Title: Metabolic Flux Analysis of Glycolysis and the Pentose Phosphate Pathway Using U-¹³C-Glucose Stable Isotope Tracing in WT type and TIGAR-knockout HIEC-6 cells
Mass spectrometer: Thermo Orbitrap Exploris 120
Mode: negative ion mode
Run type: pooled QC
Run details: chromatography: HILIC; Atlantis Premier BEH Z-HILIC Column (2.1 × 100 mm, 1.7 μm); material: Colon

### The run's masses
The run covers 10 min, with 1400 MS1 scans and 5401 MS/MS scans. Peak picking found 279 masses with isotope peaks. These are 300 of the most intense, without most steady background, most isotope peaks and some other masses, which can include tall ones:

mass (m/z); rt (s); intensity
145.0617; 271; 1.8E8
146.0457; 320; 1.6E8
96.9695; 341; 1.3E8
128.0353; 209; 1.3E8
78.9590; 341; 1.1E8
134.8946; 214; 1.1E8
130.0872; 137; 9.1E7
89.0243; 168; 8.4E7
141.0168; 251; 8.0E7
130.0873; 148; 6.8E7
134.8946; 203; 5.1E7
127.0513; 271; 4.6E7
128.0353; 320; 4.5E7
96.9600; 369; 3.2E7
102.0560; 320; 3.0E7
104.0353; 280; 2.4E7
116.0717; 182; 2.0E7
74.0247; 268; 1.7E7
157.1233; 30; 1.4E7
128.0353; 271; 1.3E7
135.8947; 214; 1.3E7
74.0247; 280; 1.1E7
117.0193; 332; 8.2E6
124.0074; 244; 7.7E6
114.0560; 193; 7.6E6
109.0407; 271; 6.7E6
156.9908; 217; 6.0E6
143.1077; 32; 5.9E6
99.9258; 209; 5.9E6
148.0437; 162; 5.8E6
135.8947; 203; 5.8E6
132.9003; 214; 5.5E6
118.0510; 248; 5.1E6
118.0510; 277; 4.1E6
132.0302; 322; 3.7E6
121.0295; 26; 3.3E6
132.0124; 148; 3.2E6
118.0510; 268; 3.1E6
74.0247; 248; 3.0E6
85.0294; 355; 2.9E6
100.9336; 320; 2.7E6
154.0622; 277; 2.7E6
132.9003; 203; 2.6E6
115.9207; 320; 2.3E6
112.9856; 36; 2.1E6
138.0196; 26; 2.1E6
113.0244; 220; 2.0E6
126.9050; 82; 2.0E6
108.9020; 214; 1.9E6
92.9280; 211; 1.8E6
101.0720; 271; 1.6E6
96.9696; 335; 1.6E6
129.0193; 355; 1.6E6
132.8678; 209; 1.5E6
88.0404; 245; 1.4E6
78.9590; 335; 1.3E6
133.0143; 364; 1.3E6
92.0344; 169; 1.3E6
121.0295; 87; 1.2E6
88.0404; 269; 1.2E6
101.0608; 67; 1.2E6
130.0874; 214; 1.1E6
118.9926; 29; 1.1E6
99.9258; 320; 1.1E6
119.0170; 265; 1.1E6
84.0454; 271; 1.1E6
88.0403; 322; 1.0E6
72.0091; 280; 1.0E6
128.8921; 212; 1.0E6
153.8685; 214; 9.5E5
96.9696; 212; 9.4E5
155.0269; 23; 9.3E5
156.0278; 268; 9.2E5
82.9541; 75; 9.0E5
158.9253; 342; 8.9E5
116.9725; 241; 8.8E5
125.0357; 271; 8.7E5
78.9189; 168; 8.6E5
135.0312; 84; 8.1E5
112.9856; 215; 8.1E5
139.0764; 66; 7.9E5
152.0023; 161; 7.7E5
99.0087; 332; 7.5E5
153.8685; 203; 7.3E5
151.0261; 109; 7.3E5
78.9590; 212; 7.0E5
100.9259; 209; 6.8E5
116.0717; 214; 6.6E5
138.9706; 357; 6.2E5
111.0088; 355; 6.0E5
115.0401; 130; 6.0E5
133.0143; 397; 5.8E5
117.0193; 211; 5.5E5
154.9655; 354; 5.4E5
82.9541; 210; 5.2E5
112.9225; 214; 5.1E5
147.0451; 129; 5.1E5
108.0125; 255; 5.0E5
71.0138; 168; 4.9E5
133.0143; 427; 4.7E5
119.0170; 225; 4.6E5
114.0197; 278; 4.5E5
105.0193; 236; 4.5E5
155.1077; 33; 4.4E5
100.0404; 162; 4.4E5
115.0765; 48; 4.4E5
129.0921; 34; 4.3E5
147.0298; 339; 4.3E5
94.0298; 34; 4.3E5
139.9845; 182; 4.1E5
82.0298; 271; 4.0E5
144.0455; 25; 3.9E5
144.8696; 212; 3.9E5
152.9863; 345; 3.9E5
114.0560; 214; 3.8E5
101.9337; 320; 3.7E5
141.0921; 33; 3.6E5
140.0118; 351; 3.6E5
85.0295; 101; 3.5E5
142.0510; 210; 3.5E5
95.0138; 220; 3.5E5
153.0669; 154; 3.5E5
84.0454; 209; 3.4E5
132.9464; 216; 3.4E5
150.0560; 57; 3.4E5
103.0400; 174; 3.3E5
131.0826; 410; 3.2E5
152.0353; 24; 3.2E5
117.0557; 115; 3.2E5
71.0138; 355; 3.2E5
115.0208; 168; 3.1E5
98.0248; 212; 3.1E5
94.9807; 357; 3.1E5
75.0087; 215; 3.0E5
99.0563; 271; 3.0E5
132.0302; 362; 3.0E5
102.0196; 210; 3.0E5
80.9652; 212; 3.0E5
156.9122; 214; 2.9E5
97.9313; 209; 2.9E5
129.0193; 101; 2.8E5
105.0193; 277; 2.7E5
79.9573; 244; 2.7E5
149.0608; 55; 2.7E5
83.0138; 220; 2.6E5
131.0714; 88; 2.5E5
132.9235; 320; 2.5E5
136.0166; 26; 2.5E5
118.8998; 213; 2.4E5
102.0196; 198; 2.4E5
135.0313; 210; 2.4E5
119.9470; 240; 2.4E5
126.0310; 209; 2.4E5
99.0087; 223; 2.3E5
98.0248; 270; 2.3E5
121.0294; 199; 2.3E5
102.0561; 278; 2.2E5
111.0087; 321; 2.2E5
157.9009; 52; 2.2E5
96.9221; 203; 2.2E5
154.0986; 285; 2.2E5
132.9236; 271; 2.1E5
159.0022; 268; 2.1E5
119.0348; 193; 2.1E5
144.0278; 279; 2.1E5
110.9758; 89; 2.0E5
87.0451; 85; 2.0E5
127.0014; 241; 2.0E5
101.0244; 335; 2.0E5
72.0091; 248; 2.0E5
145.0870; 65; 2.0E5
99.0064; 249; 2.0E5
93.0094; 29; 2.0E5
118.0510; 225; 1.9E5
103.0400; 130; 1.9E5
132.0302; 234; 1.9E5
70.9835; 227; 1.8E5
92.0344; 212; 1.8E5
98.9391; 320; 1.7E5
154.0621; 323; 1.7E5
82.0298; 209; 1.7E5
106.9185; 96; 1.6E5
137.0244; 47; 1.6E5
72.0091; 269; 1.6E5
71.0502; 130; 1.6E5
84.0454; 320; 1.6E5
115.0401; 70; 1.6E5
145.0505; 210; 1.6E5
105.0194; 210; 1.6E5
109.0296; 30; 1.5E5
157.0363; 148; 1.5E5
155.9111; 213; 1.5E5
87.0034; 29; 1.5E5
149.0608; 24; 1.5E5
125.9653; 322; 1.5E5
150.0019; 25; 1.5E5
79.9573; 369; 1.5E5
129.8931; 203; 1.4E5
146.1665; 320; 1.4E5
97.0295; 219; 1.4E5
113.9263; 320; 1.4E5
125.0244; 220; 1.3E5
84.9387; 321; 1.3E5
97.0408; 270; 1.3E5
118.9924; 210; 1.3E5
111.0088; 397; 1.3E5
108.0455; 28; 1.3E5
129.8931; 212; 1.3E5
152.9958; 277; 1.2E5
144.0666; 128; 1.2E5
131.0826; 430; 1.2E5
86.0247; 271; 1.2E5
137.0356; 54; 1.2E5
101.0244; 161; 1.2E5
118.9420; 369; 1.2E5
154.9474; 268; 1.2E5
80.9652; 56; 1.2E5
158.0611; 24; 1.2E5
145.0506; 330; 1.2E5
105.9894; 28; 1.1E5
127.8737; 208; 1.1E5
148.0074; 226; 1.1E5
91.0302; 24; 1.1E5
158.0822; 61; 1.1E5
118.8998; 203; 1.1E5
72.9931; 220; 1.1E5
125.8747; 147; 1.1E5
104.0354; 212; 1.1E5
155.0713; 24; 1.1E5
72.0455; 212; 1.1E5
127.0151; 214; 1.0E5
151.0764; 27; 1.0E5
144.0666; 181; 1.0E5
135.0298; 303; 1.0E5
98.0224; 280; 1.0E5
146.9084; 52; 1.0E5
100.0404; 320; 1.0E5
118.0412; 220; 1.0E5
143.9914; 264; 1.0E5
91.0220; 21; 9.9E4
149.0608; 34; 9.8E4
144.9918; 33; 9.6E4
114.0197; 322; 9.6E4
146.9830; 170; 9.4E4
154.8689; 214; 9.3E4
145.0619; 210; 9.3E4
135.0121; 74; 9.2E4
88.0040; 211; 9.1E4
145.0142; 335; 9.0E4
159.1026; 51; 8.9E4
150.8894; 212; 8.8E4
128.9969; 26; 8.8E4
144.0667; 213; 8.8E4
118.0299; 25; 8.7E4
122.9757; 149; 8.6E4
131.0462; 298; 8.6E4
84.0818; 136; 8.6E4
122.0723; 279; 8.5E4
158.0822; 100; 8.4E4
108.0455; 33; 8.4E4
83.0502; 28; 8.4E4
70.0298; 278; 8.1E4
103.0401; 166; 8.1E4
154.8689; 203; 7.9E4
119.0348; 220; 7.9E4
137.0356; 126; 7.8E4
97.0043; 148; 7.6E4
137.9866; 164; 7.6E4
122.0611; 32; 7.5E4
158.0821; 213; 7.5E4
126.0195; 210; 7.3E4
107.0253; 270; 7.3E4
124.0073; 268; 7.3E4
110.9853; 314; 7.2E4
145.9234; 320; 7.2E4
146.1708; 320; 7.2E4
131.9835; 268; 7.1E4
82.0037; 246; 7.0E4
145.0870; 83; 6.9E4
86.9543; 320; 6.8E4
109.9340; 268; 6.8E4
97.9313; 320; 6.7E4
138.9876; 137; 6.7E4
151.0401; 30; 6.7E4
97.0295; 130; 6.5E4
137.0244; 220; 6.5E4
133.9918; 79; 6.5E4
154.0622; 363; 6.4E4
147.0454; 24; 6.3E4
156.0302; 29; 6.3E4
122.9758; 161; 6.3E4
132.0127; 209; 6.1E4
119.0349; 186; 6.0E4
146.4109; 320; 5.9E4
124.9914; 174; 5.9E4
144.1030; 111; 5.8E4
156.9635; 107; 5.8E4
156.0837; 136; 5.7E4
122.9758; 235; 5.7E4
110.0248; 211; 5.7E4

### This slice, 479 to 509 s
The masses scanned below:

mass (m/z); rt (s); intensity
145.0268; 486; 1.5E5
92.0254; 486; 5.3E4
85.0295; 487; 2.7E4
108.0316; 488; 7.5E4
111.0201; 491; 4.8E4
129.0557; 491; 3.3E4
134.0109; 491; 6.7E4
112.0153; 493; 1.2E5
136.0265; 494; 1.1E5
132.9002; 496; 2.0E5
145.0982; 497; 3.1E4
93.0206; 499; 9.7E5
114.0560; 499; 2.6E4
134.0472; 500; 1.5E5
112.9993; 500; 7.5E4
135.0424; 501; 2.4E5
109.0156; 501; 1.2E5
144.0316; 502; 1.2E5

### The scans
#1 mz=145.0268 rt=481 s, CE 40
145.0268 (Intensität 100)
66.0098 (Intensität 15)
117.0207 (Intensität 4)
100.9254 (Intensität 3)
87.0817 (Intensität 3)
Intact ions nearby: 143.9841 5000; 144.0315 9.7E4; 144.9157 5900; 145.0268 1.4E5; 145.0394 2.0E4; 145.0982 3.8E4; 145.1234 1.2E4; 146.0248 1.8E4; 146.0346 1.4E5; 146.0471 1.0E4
Tentative composition C5HN6-.

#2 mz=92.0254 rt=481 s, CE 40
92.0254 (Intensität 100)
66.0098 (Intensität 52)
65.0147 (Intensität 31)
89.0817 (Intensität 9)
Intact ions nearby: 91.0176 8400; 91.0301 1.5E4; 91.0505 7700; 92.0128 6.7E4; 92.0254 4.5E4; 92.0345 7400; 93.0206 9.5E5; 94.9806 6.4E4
C4H2N3-; most likely C4H3N3 as [M-H]-. No structure assigned.
Peak assignments: 92.0254 C4H2N3- precursor; 65.0147 C3HN2- (HCN lost)

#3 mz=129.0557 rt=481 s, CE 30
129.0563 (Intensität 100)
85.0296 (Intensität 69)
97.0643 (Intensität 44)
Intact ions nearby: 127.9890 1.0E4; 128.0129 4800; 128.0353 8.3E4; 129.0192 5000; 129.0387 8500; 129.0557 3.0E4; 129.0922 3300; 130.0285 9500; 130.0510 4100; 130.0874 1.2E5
Ion formula C6H9O3-; adduct and structure open. This scan alone may not settle the call.
Peak assignments: 129.0563 C6H9O3- precursor; 85.0296 C4H5O2- (C2H4O lost)

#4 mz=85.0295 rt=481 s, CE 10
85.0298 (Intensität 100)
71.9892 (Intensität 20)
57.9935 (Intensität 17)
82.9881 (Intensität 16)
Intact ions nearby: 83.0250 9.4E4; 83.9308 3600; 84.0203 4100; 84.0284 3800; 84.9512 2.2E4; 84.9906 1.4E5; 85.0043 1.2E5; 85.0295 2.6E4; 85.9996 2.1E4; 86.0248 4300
Tentative composition C4H5O2-. The spectrum may be mixed.

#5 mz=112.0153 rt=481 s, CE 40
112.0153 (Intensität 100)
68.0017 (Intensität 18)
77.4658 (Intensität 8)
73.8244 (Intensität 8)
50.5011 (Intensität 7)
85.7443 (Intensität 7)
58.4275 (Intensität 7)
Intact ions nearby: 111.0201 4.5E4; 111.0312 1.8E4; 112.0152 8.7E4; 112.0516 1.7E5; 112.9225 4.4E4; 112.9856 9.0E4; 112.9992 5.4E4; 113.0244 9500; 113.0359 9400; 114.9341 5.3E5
Ion formula C3H2N3O2-; adduct and structure open. This scan alone may not settle the call. The spectrum may be mixed.

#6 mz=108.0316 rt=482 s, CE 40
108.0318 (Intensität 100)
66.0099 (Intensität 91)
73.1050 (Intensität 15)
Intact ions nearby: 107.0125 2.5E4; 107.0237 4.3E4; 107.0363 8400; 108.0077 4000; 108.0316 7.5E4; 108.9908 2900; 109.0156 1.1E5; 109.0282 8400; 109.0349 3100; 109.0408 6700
C3H2N5-; most likely C3H3N5 as [M-H]-. No structure assigned. This scan alone may not settle the call.

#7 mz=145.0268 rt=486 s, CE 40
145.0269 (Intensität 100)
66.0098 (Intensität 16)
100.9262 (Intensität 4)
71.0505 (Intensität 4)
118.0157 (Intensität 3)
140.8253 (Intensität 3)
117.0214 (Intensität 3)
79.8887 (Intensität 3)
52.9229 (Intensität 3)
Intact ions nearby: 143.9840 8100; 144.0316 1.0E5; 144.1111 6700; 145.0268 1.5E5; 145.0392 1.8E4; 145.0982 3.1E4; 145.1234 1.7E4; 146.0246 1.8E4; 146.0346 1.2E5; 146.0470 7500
Ion formula C5HN6-; adduct and structure open. This scan alone may not settle the call.

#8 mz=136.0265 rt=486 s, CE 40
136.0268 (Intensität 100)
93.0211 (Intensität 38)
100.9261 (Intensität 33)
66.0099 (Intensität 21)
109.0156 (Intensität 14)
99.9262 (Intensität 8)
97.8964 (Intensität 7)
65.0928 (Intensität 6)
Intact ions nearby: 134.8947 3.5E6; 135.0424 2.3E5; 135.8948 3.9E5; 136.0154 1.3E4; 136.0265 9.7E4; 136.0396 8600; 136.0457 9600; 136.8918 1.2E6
C4H2N5O-; most likely C4H3N5O as [M-H]-. No structure assigned.

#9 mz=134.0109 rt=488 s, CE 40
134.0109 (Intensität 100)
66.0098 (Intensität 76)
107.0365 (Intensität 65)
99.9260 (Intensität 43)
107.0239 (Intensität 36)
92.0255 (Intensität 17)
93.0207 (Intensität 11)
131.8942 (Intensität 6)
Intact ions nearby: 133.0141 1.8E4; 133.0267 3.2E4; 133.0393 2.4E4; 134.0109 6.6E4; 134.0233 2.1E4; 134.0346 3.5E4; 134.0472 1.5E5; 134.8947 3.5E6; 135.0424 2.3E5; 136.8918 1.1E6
No formula scored well. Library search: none. The spectrum may be mixed.

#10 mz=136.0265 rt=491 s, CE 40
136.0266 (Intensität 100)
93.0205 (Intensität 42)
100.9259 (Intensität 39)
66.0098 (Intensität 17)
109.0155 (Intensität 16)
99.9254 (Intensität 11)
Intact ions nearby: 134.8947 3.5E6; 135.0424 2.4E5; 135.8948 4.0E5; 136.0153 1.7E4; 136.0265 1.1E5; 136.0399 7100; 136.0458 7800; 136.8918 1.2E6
C4H2N5O-; most likely C4H3N5O as [M-H]-. No structure assigned.

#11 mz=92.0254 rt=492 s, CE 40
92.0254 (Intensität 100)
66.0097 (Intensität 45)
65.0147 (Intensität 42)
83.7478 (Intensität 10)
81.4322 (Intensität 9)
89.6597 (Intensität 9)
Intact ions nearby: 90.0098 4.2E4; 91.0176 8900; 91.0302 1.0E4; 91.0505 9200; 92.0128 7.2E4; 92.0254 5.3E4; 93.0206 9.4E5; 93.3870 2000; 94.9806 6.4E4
C4H2N3-; most likely C4H3N3 as [M-H]-. No structure assigned. The spectrum may be mixed.
Peak assignments: 92.0254 C4H2N3- precursor; 65.0147 C3HN2- (HCN lost)

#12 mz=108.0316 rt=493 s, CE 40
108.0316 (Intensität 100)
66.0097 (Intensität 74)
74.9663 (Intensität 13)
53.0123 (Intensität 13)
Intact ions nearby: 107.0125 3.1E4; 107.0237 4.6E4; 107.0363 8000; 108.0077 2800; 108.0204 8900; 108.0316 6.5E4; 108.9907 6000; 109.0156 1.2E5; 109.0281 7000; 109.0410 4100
C3H2N5-; most likely C3H3N5 as [M-H]-. No structure assigned.

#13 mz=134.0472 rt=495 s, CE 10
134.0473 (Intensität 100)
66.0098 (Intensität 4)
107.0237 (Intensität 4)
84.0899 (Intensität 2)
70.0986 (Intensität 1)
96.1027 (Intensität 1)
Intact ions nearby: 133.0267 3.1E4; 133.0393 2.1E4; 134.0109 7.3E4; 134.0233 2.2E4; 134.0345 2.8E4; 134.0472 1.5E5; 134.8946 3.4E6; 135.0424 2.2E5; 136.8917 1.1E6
Ion formula C5H4N5-; adduct and structure open.

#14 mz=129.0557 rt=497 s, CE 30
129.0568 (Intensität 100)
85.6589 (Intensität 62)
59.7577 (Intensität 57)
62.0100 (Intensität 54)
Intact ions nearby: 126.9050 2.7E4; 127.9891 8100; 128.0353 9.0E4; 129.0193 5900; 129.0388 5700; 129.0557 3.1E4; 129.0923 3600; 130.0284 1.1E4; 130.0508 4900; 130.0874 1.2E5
Ion formula C6H9O3-; adduct and structure open. This scan alone may not settle the call.

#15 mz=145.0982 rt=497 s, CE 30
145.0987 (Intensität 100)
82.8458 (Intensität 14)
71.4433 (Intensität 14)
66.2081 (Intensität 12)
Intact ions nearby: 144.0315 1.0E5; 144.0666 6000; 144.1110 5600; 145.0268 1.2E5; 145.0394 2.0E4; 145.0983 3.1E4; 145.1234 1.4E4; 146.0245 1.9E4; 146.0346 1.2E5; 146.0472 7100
Tentative composition C6H13N2O2-. This scan alone may not settle the call. The spectrum may be mixed.

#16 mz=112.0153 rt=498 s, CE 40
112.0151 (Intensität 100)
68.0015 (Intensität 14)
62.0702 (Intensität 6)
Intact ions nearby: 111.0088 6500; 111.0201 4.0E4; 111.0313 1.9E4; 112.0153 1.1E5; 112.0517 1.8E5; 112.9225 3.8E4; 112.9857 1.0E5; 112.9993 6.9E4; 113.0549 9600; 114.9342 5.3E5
C3H2N3O2-; most likely C3H3N3O2 as [M-H]-. No structure assigned. This scan alone may not settle the call. The spectrum may be mixed.
Ranked candidates for C3H3N3O2 [M-H]-: Nitroimidazole, O=[N+]([O-])c1ncc[nH]1 (28%); not listed (72%)
Peak assignments: 112.0151 C3H2N3O2- precursor; 68.0015 C2N2O-•

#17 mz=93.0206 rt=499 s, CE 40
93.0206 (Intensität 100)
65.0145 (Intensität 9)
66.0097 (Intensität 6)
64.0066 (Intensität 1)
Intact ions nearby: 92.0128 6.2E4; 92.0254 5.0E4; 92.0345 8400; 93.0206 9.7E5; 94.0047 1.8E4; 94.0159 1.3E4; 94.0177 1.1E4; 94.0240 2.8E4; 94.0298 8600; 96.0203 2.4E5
C3HN4-; most likely C3H2N4 as [M-H]-. No structure assigned.

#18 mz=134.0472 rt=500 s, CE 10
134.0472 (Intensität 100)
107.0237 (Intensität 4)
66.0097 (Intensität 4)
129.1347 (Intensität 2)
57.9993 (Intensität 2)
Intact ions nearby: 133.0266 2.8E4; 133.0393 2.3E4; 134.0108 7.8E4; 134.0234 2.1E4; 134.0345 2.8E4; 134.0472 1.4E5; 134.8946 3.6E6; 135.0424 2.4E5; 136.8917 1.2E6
Ion formula C5H4N5-; adduct and structure open.

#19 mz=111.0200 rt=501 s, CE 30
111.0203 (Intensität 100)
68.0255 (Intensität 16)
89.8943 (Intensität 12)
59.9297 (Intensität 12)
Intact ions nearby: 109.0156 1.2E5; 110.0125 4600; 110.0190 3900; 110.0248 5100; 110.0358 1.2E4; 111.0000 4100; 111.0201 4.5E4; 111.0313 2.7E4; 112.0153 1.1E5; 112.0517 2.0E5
Tentative composition C4H3N2O2-.

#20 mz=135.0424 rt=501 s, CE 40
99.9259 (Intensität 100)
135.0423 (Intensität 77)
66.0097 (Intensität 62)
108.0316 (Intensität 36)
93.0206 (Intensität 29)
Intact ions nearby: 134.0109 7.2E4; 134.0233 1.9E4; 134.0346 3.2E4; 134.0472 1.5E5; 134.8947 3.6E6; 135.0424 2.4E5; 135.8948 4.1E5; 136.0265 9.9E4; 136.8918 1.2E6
C4H3N6-; most likely C4H4N6 as [M-H]-. No structure assigned. The spectrum may be mixed.
Ranked candidates for C4H4N6 [M-H]-: [1,2,4]triazolo[1,5-a][1,3,5]triazin-7-amine, Nc1ncnc2ncnn12 (5%); 4,6-diamino-1,3,5-triazine-2-carbonitrile, N#Cc1nc(N)nc(N)n1 (5%); N=c1nc2nc[nH]nc-2[nH]1 (in silico) (3%); not listed (87%)

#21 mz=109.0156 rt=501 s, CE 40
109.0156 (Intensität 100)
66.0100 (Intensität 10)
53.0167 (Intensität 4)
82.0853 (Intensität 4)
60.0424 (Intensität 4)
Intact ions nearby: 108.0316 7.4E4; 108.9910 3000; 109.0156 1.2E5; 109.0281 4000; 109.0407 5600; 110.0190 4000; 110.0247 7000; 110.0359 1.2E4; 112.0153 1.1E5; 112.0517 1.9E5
Tentative composition C3HN4O-.

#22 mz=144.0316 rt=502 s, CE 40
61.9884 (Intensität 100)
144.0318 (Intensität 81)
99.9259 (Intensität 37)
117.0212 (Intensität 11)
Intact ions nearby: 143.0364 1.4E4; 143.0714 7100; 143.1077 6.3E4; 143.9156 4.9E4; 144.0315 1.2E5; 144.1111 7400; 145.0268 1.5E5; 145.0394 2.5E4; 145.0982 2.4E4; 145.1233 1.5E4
Tentative composition C6H2N5-. Some main peaks are unassigned, so the spectrum may be mixed.

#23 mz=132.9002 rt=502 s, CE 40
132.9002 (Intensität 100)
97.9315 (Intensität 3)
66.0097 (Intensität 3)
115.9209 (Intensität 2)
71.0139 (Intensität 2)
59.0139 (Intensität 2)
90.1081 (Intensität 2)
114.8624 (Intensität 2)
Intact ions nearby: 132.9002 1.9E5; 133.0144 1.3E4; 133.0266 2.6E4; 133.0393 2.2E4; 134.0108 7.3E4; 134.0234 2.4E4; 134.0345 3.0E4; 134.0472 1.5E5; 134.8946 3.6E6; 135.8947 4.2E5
Reads as inorganic or metal-containing ion. This scan alone may not settle the call.

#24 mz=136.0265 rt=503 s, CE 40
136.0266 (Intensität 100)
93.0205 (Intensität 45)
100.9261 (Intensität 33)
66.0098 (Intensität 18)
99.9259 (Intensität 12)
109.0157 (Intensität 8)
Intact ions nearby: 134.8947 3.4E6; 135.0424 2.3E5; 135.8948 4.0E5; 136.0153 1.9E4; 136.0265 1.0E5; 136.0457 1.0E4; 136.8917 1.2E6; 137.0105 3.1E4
C4H2N5O-; most likely C4H3N5O as [M-H]-. No structure assigned.

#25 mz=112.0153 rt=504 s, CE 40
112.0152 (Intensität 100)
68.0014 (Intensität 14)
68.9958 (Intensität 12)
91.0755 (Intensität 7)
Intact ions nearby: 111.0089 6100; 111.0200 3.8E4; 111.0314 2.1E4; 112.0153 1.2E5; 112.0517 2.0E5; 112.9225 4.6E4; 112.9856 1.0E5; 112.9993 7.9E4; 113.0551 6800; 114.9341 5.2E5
C3H2N3O2-; most likely C3H3N3O2 as [M-H]-. No structure assigned. The spectrum may be mixed.

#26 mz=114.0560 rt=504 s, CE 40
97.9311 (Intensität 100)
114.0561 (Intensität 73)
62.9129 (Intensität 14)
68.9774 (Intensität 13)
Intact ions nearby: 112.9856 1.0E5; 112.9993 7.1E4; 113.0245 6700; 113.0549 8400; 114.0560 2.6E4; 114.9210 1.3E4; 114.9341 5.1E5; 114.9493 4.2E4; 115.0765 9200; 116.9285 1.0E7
Tentative composition C5H8NO2-. Some main peaks are unassigned, so the spectrum may be mixed.

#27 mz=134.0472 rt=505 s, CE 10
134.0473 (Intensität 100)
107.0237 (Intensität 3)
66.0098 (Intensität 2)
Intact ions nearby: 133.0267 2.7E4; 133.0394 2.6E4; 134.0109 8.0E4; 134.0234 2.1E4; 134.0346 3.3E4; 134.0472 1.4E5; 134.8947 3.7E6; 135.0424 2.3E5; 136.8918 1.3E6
Ion formula C5H4N5-; adduct and structure open.

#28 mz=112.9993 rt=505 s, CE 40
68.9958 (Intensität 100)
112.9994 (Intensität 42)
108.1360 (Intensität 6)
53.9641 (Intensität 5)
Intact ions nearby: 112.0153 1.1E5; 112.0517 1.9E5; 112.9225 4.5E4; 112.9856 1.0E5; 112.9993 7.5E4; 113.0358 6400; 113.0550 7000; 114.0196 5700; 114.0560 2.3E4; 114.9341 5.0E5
C3HN2O3-; most likely C3H2N2O3 as [M-H]-. No structure assigned. Some main peaks are unassigned, so the spectrum may be mixed. The spectrum may be mixed.

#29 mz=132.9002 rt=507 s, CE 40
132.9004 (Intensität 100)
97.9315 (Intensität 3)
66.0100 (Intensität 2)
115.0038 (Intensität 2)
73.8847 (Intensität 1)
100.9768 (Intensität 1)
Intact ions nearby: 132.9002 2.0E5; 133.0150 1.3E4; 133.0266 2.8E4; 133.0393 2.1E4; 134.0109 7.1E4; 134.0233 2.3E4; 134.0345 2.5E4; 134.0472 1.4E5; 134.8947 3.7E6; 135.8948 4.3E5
Reads as inorganic or metal-containing ion.

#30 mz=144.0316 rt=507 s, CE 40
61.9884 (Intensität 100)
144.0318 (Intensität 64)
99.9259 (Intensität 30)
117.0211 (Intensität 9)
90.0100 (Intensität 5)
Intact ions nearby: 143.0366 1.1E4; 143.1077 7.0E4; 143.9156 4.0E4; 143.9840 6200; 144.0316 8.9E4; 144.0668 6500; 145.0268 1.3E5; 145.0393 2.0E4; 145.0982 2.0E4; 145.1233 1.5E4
Tentative composition C6H2N5-. Some main peaks are unassigned, so the spectrum may be mixed.

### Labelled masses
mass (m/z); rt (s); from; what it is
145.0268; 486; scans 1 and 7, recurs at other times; tentatively C5HN6- (perhaps background, or a peak's tail)
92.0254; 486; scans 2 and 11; probably C4H3N3 [M-H]-
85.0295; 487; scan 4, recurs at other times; tentatively C4H5O2- (the spectrum may be mixed) (perhaps background, or a peak's tail)
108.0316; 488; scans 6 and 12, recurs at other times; probably C3H3N5 [M-H]- (perhaps background, or a peak's tail)
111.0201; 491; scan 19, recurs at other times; tentatively C4H3N2O2- (perhaps background, or a peak's tail)
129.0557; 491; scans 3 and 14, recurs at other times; probably C6H9O3- (perhaps background, or a peak's tail)
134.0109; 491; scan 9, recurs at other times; unknown (perhaps background, or a peak's tail)
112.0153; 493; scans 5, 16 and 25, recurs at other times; probably C3H3N3O2 [M-H]- (the spectrum may be mixed) (perhaps background, or a peak's tail)
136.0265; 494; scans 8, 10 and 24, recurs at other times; probably C4H3N5O [M-H]- (perhaps background, or a peak's tail)
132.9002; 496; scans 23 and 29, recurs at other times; probably an inorganic or metal-containing ion (perhaps background, or a peak's tail)
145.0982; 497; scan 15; tentatively C6H13N2O2- (the spectrum may be mixed)
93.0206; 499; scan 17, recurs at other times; probably C3H2N4 [M-H]- (perhaps background, or a peak's tail)
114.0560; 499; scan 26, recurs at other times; tentatively C5H8NO2- (the spectrum may be mixed) (perhaps background, or a peak's tail)
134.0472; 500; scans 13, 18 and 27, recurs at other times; C5H4N5- (perhaps background, or a peak's tail)
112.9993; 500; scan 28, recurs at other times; probably C3H2N2O3 [M-H]- (the spectrum may be mixed) (perhaps background, or a peak's tail)
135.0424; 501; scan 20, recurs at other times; probably C4H4N6 [M-H]- (the spectrum may be mixed) (perhaps background, or a peak's tail)
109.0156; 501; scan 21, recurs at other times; tentatively C3HN4O- (perhaps background, or a peak's tail)
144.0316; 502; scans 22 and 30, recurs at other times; tentatively C6H2N5- (the spectrum may be mixed) (perhaps background, or a peak's tail)